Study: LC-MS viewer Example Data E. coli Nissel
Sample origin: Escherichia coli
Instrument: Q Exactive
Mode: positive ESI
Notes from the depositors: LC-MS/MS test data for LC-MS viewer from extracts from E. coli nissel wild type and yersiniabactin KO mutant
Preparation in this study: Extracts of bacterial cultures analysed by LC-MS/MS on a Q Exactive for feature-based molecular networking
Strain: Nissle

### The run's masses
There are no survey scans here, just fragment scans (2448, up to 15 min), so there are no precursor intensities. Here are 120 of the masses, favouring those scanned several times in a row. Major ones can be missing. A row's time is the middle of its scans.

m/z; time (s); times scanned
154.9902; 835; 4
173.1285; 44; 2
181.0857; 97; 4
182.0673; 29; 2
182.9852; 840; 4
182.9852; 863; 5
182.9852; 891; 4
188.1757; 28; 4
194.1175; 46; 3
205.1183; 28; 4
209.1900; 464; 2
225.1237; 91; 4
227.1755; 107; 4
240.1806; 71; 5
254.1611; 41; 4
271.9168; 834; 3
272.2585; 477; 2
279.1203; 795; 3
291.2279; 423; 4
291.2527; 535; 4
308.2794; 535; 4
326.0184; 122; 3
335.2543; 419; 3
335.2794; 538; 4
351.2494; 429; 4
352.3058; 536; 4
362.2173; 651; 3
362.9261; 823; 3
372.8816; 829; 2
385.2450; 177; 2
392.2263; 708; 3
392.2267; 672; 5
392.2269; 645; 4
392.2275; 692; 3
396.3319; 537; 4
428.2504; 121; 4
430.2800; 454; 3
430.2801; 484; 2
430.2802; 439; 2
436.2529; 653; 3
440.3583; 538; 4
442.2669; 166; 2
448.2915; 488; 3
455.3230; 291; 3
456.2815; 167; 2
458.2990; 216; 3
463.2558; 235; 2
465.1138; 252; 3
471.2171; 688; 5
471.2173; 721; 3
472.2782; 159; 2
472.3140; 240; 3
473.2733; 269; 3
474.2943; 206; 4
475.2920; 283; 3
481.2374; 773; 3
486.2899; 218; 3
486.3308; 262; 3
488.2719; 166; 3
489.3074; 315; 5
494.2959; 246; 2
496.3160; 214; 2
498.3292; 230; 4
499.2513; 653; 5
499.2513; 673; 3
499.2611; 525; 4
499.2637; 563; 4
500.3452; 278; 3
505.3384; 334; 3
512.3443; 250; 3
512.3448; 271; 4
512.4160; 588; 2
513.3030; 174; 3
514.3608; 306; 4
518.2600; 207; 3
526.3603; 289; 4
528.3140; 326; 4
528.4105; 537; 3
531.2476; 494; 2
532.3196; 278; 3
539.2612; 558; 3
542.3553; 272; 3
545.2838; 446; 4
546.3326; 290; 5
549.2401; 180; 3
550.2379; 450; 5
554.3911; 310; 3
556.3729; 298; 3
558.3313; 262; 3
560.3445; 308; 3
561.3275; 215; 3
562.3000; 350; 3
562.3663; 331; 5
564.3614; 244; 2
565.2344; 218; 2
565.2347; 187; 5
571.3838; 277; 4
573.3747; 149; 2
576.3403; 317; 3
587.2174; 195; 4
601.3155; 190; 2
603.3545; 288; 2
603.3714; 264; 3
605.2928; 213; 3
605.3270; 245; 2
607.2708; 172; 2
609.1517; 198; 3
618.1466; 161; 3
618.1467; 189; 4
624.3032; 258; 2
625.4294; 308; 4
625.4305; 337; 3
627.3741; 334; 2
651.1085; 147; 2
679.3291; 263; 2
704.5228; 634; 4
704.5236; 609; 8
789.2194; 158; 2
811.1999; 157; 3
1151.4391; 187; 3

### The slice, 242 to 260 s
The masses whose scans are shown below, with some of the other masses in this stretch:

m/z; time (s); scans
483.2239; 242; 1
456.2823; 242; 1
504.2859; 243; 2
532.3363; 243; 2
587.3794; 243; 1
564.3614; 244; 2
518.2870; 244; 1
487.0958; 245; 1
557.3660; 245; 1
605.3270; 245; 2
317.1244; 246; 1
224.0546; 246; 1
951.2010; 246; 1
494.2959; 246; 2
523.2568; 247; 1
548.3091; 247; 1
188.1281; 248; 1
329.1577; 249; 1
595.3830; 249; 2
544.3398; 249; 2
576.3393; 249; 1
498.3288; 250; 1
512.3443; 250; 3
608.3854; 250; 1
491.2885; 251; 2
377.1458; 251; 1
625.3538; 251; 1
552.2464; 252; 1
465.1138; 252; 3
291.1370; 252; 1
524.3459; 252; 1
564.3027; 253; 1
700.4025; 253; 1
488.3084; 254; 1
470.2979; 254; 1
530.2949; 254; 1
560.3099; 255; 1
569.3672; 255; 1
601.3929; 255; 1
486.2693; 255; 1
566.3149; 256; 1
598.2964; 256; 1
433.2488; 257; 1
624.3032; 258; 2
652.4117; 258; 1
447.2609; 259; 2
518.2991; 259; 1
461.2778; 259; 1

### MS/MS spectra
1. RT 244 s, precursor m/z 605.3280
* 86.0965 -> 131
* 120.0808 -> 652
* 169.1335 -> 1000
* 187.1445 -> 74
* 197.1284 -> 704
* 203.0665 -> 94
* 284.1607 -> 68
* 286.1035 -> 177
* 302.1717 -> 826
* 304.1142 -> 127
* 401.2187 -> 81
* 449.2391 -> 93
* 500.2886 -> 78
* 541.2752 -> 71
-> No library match. Ranked ion formulas (unconfirmed): C28H49N2O12+ 0.16. Small ions: 120.0808 C8H10N+, 86.0965 C5H12N+.

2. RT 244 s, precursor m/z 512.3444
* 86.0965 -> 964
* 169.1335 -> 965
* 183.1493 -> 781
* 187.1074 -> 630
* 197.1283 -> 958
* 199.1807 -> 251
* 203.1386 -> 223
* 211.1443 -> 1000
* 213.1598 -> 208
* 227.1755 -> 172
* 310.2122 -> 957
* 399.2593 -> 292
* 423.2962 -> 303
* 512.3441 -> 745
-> C25H46N5O6+; most likely C25H45N5O6 as [M+H]+. No structure assigned. Confidence 1.00. Likely class: Polypeptides.
Peak formulas, by exact mass:
- 86.0965 C5H12N+
- 169.1335 C9H17N2O+
- 183.1493 C10H19N2O+
- 187.1074 C8H15N2O3+
- 197.1283 C10H17N2O2+
- 199.1807 C11H23N2O+
- 203.1386 C9H19N2O3+
- 211.1443 C11H19N2O2+
- 213.1598 C11H21N2O2+
- 227.1755 C12H23N2O2+
- 310.2122 C16H28N3O3+
- 399.2593 C19H35N4O5+
- 423.2962 C22H39N4O4+ (loss of C3H7NO2)
- 512.3441 precursor

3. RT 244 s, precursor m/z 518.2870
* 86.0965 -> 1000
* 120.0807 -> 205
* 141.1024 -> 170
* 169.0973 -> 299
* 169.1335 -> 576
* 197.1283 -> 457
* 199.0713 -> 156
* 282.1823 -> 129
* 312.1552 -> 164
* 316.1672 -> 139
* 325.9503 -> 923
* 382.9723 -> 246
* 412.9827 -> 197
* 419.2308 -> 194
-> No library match. Formula: undetermined. Small ions: 169.0973 C8H13N2O2+, 141.1024 C7H13N2O+, 120.0807 C8H10N+, 86.0965 C5H12N+.

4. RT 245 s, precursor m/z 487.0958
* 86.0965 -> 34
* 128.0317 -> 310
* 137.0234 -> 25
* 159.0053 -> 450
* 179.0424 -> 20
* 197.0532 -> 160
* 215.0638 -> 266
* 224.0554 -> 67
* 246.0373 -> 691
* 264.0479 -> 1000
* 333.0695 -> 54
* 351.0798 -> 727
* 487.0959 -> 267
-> Likely 2,3-dihydroxy-N-benzoylserine dimer, O=C(NC(COC(=O)C(CO)NC(=O)c1cccc(O)c1O)C(=O)O)c1cccc(O)c1O (C20H20N2O11, [M+Na]+). Confidence 0.74. Likely class: Peptidomimetics.
Ranked candidates for C20H20N2O11 [M+Na]+:
- 2,3-dihydroxy-N-benzoylserine dimer, O=C(NC(COC(=O)C(CO)NC(=O)c1cccc(O)c1O)C(=O)O)c1cccc(O)c1O, p=74%
- something else, p=26%
Peak formulas, by exact mass:
- 128.0317 C3H7NNaO3+
- 159.0053 C7H4NaO3+
- 197.0532 C6H10N2NaO4+
- 215.0638 C6H12N2NaO5+
- 224.0554 C10H10NO5+
- 246.0373 C10H9NNaO5+
- 264.0479 C10H11NNaO6+
- 333.0695 C13H14N2NaO7+
- 351.0798 C13H16N2NaO8+
- 487.0959 precursor

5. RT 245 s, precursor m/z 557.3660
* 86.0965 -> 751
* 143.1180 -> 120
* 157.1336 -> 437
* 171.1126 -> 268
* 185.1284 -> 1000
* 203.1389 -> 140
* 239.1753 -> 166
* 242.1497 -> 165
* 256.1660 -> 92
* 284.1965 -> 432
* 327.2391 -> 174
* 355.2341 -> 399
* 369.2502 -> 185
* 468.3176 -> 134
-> C26H49N6O7+; most likely C26H48N6O7 as [M+H]+. No structure assigned. Confidence 0.90.
Peak formulas, by exact mass:
- 86.0965 C5H12N+
- 143.1180 C7H15N2O+
- 157.1336 C8H17N2O+
- 171.1126 C8H15N2O2+
- 185.1284 C9H17N2O2+
- 203.1389 C9H19N2O3+
- 239.1753 C13H23N2O2+
- 242.1497 C11H20N3O3+
- 256.1660 C12H22N3O3+
- 284.1965 C14H26N3O3+
- 327.2391 C16H31N4O3+
- 355.2341 C17H31N4O4+
- 369.2502 C18H33N4O4+
- 468.3176 C23H42N5O5+ (loss of C3H7NO2)

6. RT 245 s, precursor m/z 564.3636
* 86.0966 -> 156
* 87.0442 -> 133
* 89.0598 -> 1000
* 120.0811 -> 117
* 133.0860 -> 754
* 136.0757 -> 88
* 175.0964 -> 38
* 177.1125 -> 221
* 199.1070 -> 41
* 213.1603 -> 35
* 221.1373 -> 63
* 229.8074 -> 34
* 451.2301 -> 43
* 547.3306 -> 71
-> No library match. Ranked ion formulas (unconfirmed): C30H50N3O7+ 0.20. Small ions: 136.0757 C8H10NO+, 133.0860 C6H13O3+, 120.0811 C8H10N+, 89.0598 C4H9O2+, 87.0442 C4H7O2+, 86.0966 C5H12N+.

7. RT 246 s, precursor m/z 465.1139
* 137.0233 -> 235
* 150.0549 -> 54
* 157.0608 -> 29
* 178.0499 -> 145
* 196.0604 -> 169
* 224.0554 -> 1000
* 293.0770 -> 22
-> Tentatively 2,3-dihydroxy-N-benzoylserine dimer, O=C(NC(COC(=O)C(CO)NC(=O)c1cccc(O)c1O)C(=O)O)c1cccc(O)c1O (C20H20N2O11, [M+H]+). Confidence 0.58.
Ranked candidates for C20H20N2O11 [M+H]+:
- 2,3-dihydroxy-N-benzoylserine dimer, O=C(NC(COC(=O)C(CO)NC(=O)c1cccc(O)c1O)C(=O)O)c1cccc(O)c1O, p=58%
- something else, p=42%
Peak formulas, by exact mass:
- 137.0233 C7H5O3+
- 150.0549 C8H8NO2+
- 178.0499 C9H8NO3+
- 196.0604 C9H10NO4+
- 224.0554 C10H10NO5+

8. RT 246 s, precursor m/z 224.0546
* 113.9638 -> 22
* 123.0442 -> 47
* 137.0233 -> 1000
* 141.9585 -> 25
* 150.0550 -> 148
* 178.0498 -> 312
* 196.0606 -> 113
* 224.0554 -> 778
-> Tentative composition C10H10NO5+. Confidence 0.64.
Ranked candidates:
- N-(2,3-Dihydroxybenzoyl)-serine, O=C(NC(CO)C(=O)O)c1cccc(O)c1O as [M+H-H2O]+, p=8%
- O=C(O)C1COC(c2cccc(O)c2O)=N1 as [M+H]+ (in silico), p=5%
- something else, p=87%
Peak formulas, by exact mass:
- 123.0442 C7H7O2+
- 137.0233 C7H5O3+ (loss of C3H5NO2)
- 150.0550 C8H8NO2+ (loss of C2H2O3)
- 178.0498 C9H8NO3+ (loss of CH2O2)
- 196.0606 C9H10NO4+ (loss of CO)
- 224.0554 precursor

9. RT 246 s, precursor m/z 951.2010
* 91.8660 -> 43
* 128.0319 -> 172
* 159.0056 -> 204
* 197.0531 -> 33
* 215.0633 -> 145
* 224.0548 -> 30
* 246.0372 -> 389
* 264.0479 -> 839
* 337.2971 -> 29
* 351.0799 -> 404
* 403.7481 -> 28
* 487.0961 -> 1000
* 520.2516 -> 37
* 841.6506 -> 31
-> Comes out with scan 4, and the two masses fit one molecule, C20H20N2O11, as [M+Na]+ there and [2M+Na]+ here. Tentatively 2,3-dihydroxy-N-benzoylserine dimer, O=C(NC(COC(=O)C(CO)NC(=O)c1cccc(O)c1O)C(=O)O)c1cccc(O)c1O (C20H20N2O11, [2M+Na]+). This ion alone may not settle the call. Confidence 0.52.
Peak formulas, by exact mass:
- 128.0319 C3H7NNaO3+
- 159.0056 C7H4NaO3+
- 246.0372 C10H9NNaO5+
- 264.0479 C10H11NNaO6+

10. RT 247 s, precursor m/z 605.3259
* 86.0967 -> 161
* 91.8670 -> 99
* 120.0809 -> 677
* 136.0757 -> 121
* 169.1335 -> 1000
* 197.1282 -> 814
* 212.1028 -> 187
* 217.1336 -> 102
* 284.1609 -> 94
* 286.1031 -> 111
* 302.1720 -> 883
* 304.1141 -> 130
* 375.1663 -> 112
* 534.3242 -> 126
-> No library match. Formula: undetermined. Small ions: 136.0757 C8H10NO+, 120.0809 C8H10N+, 86.0967 C5H12N+.

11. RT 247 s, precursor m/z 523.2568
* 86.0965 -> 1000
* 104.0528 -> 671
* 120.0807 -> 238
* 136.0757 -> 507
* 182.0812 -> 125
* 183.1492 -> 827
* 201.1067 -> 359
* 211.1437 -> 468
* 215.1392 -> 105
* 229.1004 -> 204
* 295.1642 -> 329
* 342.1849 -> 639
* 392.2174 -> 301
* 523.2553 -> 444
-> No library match. Formula: undetermined. Small ions: 136.0757 C8H10NO+, 120.0807 C8H10N+, 86.0965 C5H12N+.

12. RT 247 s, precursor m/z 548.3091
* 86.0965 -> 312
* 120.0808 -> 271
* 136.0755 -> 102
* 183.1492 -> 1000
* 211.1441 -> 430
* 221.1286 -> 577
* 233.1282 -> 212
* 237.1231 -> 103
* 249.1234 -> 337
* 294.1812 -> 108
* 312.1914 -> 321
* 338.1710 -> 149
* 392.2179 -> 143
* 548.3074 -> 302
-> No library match. Formula: undetermined. Small ions: 120.0808 C8H10N+, 86.0965 C5H12N+.

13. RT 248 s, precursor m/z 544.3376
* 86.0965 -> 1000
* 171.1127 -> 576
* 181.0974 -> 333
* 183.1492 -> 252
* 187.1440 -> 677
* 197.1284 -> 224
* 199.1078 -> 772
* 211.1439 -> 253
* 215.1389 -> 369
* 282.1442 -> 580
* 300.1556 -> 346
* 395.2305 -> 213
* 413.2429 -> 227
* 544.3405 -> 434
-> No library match. Ranked ion formulas (unconfirmed): C30H46N3O6+ 0.16. Small ions: 86.0965 C5H12N+.

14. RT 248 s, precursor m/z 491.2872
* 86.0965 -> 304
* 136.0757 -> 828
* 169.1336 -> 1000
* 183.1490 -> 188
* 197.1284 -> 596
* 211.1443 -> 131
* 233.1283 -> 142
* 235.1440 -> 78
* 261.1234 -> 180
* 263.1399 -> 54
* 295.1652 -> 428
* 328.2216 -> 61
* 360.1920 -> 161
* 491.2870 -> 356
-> C25H39N4O6+; most likely C25H38N4O6 as [M+H]+. No structure assigned. Confidence 0.82.
Peak formulas, by exact mass:
- 86.0965 C5H12N+
- 136.0757 C8H10NO+
- 169.1336 C9H17N2O+
- 183.1490 C10H19N2O+
- 197.1284 C10H17N2O2+
- 211.1443 C11H19N2O2+
- 233.1283 C13H17N2O2+
- 235.1440 C13H19N2O2+
- 261.1234 C14H17N2O3+
- 263.1399 C14H19N2O3+
- 295.1652 C15H23N2O4+
- 328.2216 C16H30N3O4+
- 360.1920 C19H26N3O4+
- 491.2870 precursor

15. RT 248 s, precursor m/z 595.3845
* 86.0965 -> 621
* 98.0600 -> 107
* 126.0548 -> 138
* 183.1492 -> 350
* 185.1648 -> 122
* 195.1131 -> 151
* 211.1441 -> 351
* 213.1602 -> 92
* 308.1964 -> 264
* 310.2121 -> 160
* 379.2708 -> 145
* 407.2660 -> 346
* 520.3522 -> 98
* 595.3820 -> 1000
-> C29H51N6O7+; most likely C29H50N6O7 as [M+H]+. No structure assigned. Confidence 1.00. Likely class: Polypeptides.
Peak formulas, by exact mass:
- 86.0965 C5H12N+
- 98.0600 C5H8NO+
- 126.0548 C6H8NO2+
- 183.1492 C10H19N2O+
- 185.1648 C10H21N2O+
- 195.1131 C10H15N2O2+
- 211.1441 C11H19N2O2+
- 213.1602 C11H21N2O2+
- 308.1964 C16H26N3O3+
- 310.2121 C16H28N3O3+
- 407.2660 C21H35N4O4+
- 595.3820 precursor

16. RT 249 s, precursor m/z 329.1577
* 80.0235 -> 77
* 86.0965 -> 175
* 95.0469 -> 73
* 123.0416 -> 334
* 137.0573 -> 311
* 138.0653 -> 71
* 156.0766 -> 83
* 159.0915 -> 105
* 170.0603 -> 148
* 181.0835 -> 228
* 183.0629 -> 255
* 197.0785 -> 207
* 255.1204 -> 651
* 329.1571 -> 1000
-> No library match. Formula: undetermined. Small ions: 159.0915 C10H11N2+, 156.0766 C6H10N3O2+, 86.0965 C5H12N+, 80.0235 C3H2N3+.

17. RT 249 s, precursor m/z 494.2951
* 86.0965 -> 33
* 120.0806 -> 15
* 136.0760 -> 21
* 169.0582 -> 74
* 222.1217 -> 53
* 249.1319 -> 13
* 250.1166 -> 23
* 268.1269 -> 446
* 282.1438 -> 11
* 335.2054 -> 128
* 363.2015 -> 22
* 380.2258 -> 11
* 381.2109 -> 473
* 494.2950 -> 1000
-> C22H41N5NaO6+; most likely C22H41N5O6 as [M+Na]+. No structure assigned. Confidence 1.00.
Peak formulas, by exact mass:
- 86.0965 C5H12N+
- 136.0760 C8H10NO+
- 169.0582 C5H10N2NaO3+
- 222.1217 C9H17N3NaO2+
- 250.1166 C10H17N3NaO3+
- 268.1269 C10H19N3NaO4+
- 335.2054 C15H28N4NaO3+
- 381.2109 C16H30N4NaO5+
- 494.2950 precursor

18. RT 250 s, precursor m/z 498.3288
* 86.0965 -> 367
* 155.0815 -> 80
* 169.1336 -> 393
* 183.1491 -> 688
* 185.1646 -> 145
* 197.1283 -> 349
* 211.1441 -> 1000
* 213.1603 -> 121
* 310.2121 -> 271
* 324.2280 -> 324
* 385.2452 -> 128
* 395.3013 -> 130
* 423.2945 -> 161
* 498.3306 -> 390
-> C24H44N5O6+; most likely C24H43N5O6 as [M+H]+. No structure assigned. Confidence 0.94. Likely class: Polypeptides.
Peak formulas, by exact mass:
- 86.0965 C5H12N+
- 155.0815 C7H11N2O2+
- 169.1336 C9H17N2O+
- 183.1491 C10H19N2O+
- 185.1646 C10H21N2O+
- 197.1283 C10H17N2O2+
- 211.1441 C11H19N2O2+
- 213.1603 C11H21N2O2+
- 310.2121 C16H28N3O3+
- 324.2280 C17H30N3O3+
- 385.2452 C18H33N4O5+
- 395.3013 C21H39N4O3+
- 498.3306 precursor

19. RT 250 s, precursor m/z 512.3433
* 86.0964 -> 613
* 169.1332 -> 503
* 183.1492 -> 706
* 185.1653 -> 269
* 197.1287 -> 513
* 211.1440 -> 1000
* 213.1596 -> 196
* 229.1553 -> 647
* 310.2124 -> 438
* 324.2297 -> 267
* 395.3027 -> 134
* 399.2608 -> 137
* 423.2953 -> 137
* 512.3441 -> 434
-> C25H46N5O6+; most likely C25H45N5O6 as [M+H]+. No structure assigned. Confidence 0.85. Likely class: Polypeptides.
Peak formulas, by exact mass:
- 86.0964 C5H12N+
- 169.1332 C9H17N2O+
- 183.1492 C10H19N2O+
- 185.1653 C10H21N2O+
- 197.1287 C10H17N2O2+
- 211.1440 C11H19N2O2+
- 213.1596 C11H21N2O2+
- 229.1553 C11H21N2O3+
- 310.2124 C16H28N3O3+
- 395.3027 C21H39N4O3+
- 399.2608 C19H35N4O5+
- 423.2953 C22H39N4O4+ (loss of C3H7NO2)
- 512.3441 precursor

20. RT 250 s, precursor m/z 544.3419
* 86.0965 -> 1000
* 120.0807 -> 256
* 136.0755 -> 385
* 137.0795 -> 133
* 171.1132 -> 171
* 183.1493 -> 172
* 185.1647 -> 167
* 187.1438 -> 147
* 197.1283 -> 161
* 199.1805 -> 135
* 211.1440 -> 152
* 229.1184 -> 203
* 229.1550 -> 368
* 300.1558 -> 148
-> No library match. Formula: undetermined. Small ions: 120.0807 C8H10N+, 86.0965 C5H12N+.

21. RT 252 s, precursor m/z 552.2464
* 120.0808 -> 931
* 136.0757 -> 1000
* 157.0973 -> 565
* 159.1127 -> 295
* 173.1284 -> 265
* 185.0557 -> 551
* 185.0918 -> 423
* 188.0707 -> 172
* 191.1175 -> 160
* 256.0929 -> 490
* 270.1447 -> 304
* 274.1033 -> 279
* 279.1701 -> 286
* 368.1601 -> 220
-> Tentative composition C28H34N5O7+. Confidence 0.60.
Ranked candidates for C28H33N5O7 [M+H]+:
- NC(Cc1ccc(O)cc1)C(=O)NC1CC=CCC(C(=O)O)NC(=O)C(Cc2ccccc2)NC(=O)CNC1=O, p=29%
- something else, p=71%
Peak formulas, by exact mass:
- 120.0808 C8H10N+
- 136.0757 C8H10NO+
- 157.0973 C7H13N2O2+
- 159.1127 C7H15N2O2+
- 173.1284 C8H17N2O2+
- 185.0557 C7H9N2O4+
- 185.0918 C8H13N2O3+
- 188.0707 C11H10NO2+
- 191.1175 C11H15N2O+
- 256.0929 C10H14N3O5+
- 270.1447 C12H20N3O4+
- 274.1033 C10H16N3O6+
- 279.1701 C15H23N2O3+
- 368.1601 C20H22N3O4+

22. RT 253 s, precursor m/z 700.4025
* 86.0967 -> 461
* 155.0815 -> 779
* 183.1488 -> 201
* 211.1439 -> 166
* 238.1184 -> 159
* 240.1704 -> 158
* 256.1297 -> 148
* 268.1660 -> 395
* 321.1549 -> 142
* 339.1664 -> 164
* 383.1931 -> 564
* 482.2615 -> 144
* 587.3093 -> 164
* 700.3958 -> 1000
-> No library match. Ranked ion formulas (unconfirmed): C34H58N3O12+ 0.08. Small ions: 155.0815 C7H11N2O2+, 86.0967 C5H12N+.

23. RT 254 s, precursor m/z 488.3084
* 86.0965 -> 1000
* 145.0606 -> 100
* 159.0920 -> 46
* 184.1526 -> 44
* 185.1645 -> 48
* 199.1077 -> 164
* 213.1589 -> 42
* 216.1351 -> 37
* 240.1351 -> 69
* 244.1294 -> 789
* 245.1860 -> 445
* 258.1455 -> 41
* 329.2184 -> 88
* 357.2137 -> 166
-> C22H42N5O7+; most likely C22H41N5O7 as [M+H]+. No structure assigned. Confidence 0.96. Likely class: Carboxylic acids and derivatives.
Peak formulas, by exact mass:
- 86.0965 C5H12N+
- 145.0606 C5H9N2O3+
- 159.0920 C10H11N2+
- 185.1645 C10H21N2O+
- 199.1077 C9H15N2O3+
- 240.1351 C11H18N3O3+
- 244.1294 C10H18N3O4+
- 245.1860 C12H25N2O3+
- 258.1455 C11H20N3O4+
- 329.2184 C15H29N4O4+
- 357.2137 C16H29N4O5+

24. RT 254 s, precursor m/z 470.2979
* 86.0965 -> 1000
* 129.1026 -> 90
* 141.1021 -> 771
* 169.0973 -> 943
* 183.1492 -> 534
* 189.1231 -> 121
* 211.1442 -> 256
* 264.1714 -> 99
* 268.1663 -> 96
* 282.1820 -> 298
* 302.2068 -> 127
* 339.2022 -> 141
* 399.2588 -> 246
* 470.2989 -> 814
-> Tentative composition C22H40N5O6+. Confidence 0.51.
Peak formulas, by exact mass:
- 86.0965 C5H12N+
- 129.1026 C6H13N2O+
- 141.1021 C7H13N2O+
- 169.0973 C8H13N2O2+
- 183.1492 C10H19N2O+
- 189.1231 C8H17N2O3+
- 211.1442 C11H19N2O2+
- 264.1714 C14H22N3O2+
- 268.1663 C13H22N3O3+
- 282.1820 C14H24N3O3+
- 302.2068 C14H28N3O4+
- 339.2022 C16H27N4O4+
- 399.2588 C19H35N4O5+ (loss of C3H5NO)
- 470.2989 precursor

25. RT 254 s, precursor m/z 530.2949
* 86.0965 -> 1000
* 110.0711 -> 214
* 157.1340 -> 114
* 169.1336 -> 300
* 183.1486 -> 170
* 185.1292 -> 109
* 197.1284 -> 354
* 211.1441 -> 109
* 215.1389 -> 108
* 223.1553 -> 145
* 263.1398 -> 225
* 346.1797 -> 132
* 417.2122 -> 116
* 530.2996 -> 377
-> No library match. Formula: undetermined. Small ions: 169.1336 C9H17N2O+, 157.1340 C8H17N2O+, 110.0711 C5H8N3+, 86.0965 C5H12N+.

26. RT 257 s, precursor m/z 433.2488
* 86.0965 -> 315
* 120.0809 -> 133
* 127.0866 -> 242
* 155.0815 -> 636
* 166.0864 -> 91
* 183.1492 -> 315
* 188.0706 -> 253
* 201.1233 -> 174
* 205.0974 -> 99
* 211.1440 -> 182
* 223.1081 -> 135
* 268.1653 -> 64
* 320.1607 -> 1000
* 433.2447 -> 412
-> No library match. Formula: undetermined. Small ions: 155.0815 C7H11N2O2+, 127.0866 C6H11N2O+, 120.0809 C8H10N+, 86.0965 C5H12N+.

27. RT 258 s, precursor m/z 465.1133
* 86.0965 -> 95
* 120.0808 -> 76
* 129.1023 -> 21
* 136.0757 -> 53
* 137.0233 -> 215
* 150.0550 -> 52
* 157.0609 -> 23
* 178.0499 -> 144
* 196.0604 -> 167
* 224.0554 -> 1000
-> Tentatively 2,3-dihydroxy-N-benzoylserine dimer, O=C(NC(COC(=O)C(CO)NC(=O)c1cccc(O)c1O)C(=O)O)c1cccc(O)c1O (C20H20N2O11, [M+H]+). Confidence 0.57.
Ranked candidates for C20H20N2O11 [M+H]+:
- 2,3-dihydroxy-N-benzoylserine dimer, O=C(NC(COC(=O)C(CO)NC(=O)c1cccc(O)c1O)C(=O)O)c1cccc(O)c1O, p=57%
- something else, p=43%
Peak formulas, by exact mass:
- 86.0965 C5H12N+
- 120.0808 C8H10N+
- 136.0757 C8H10NO+
- 137.0233 C7H5O3+
- 150.0550 C8H8NO2+
- 178.0499 C9H8NO3+
- 196.0604 C9H10NO4+
- 224.0554 C10H10NO5+

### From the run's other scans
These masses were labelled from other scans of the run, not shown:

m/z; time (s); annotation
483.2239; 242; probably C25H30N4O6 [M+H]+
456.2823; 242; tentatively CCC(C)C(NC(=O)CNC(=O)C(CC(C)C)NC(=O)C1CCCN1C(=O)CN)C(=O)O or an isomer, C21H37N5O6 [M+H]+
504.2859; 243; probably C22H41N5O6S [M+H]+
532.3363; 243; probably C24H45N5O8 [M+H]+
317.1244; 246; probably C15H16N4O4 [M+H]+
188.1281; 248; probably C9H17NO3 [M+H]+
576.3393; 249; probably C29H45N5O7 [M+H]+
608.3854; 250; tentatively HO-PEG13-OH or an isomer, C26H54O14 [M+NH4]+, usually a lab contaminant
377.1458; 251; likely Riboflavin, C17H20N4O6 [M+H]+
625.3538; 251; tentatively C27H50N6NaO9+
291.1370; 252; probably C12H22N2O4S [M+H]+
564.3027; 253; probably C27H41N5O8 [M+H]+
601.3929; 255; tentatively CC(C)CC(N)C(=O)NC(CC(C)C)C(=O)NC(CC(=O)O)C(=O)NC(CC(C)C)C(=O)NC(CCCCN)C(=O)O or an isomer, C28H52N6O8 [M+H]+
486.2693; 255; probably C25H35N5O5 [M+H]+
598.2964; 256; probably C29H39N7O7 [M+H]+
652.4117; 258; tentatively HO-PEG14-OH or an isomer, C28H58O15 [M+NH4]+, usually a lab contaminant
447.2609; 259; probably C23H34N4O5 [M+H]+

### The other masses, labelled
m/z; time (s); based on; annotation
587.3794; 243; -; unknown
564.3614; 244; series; probably a PEG-type polymer or detergent, one of a series with steps of C2H4O
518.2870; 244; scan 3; unknown
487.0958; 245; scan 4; likely 2,3-dihydroxy-N-benzoylserine dimer, C20H20N2O11 [M+Na]+
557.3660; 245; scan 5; probably C26H48N6O7 [M+H]+
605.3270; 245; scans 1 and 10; unknown
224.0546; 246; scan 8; tentatively C10H10NO5+
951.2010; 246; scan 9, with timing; probably [2M+Na]+ of the molecule that gives 487.0958 (likely 2,3-dihydroxy-N-benzoylserine dimer)
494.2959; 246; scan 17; probably C22H41N5O6 [M+Na]+
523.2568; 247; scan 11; unknown
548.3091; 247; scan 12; unknown
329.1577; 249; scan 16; unknown
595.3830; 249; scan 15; probably C29H50N6O7 [M+H]+
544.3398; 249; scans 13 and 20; unknown
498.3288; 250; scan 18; probably C24H43N5O6 [M+H]+
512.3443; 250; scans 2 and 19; probably C25H45N5O6 [M+H]+
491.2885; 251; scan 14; probably C25H38N4O6 [M+H]+
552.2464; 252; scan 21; tentatively C28H34N5O7+
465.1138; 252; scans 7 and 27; tentatively 2,3-dihydroxy-N-benzoylserine dimer, C20H20N2O11 [M+H]+
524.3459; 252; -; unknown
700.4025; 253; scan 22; unknown
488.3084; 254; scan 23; probably C22H41N5O7 [M+H]+
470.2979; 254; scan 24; tentatively C22H40N5O6+
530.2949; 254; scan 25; unknown
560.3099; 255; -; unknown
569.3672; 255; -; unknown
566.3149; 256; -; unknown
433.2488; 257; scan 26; unknown
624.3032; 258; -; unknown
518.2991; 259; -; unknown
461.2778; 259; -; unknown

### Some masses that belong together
- At 245 s, 2 masses probably come from one molecule, likely 2,3-dihydroxy-N-benzoylserine dimer (C20H20N2O11): 487.0958 [M+Na]+ and 951.2010 [2M+Na]+.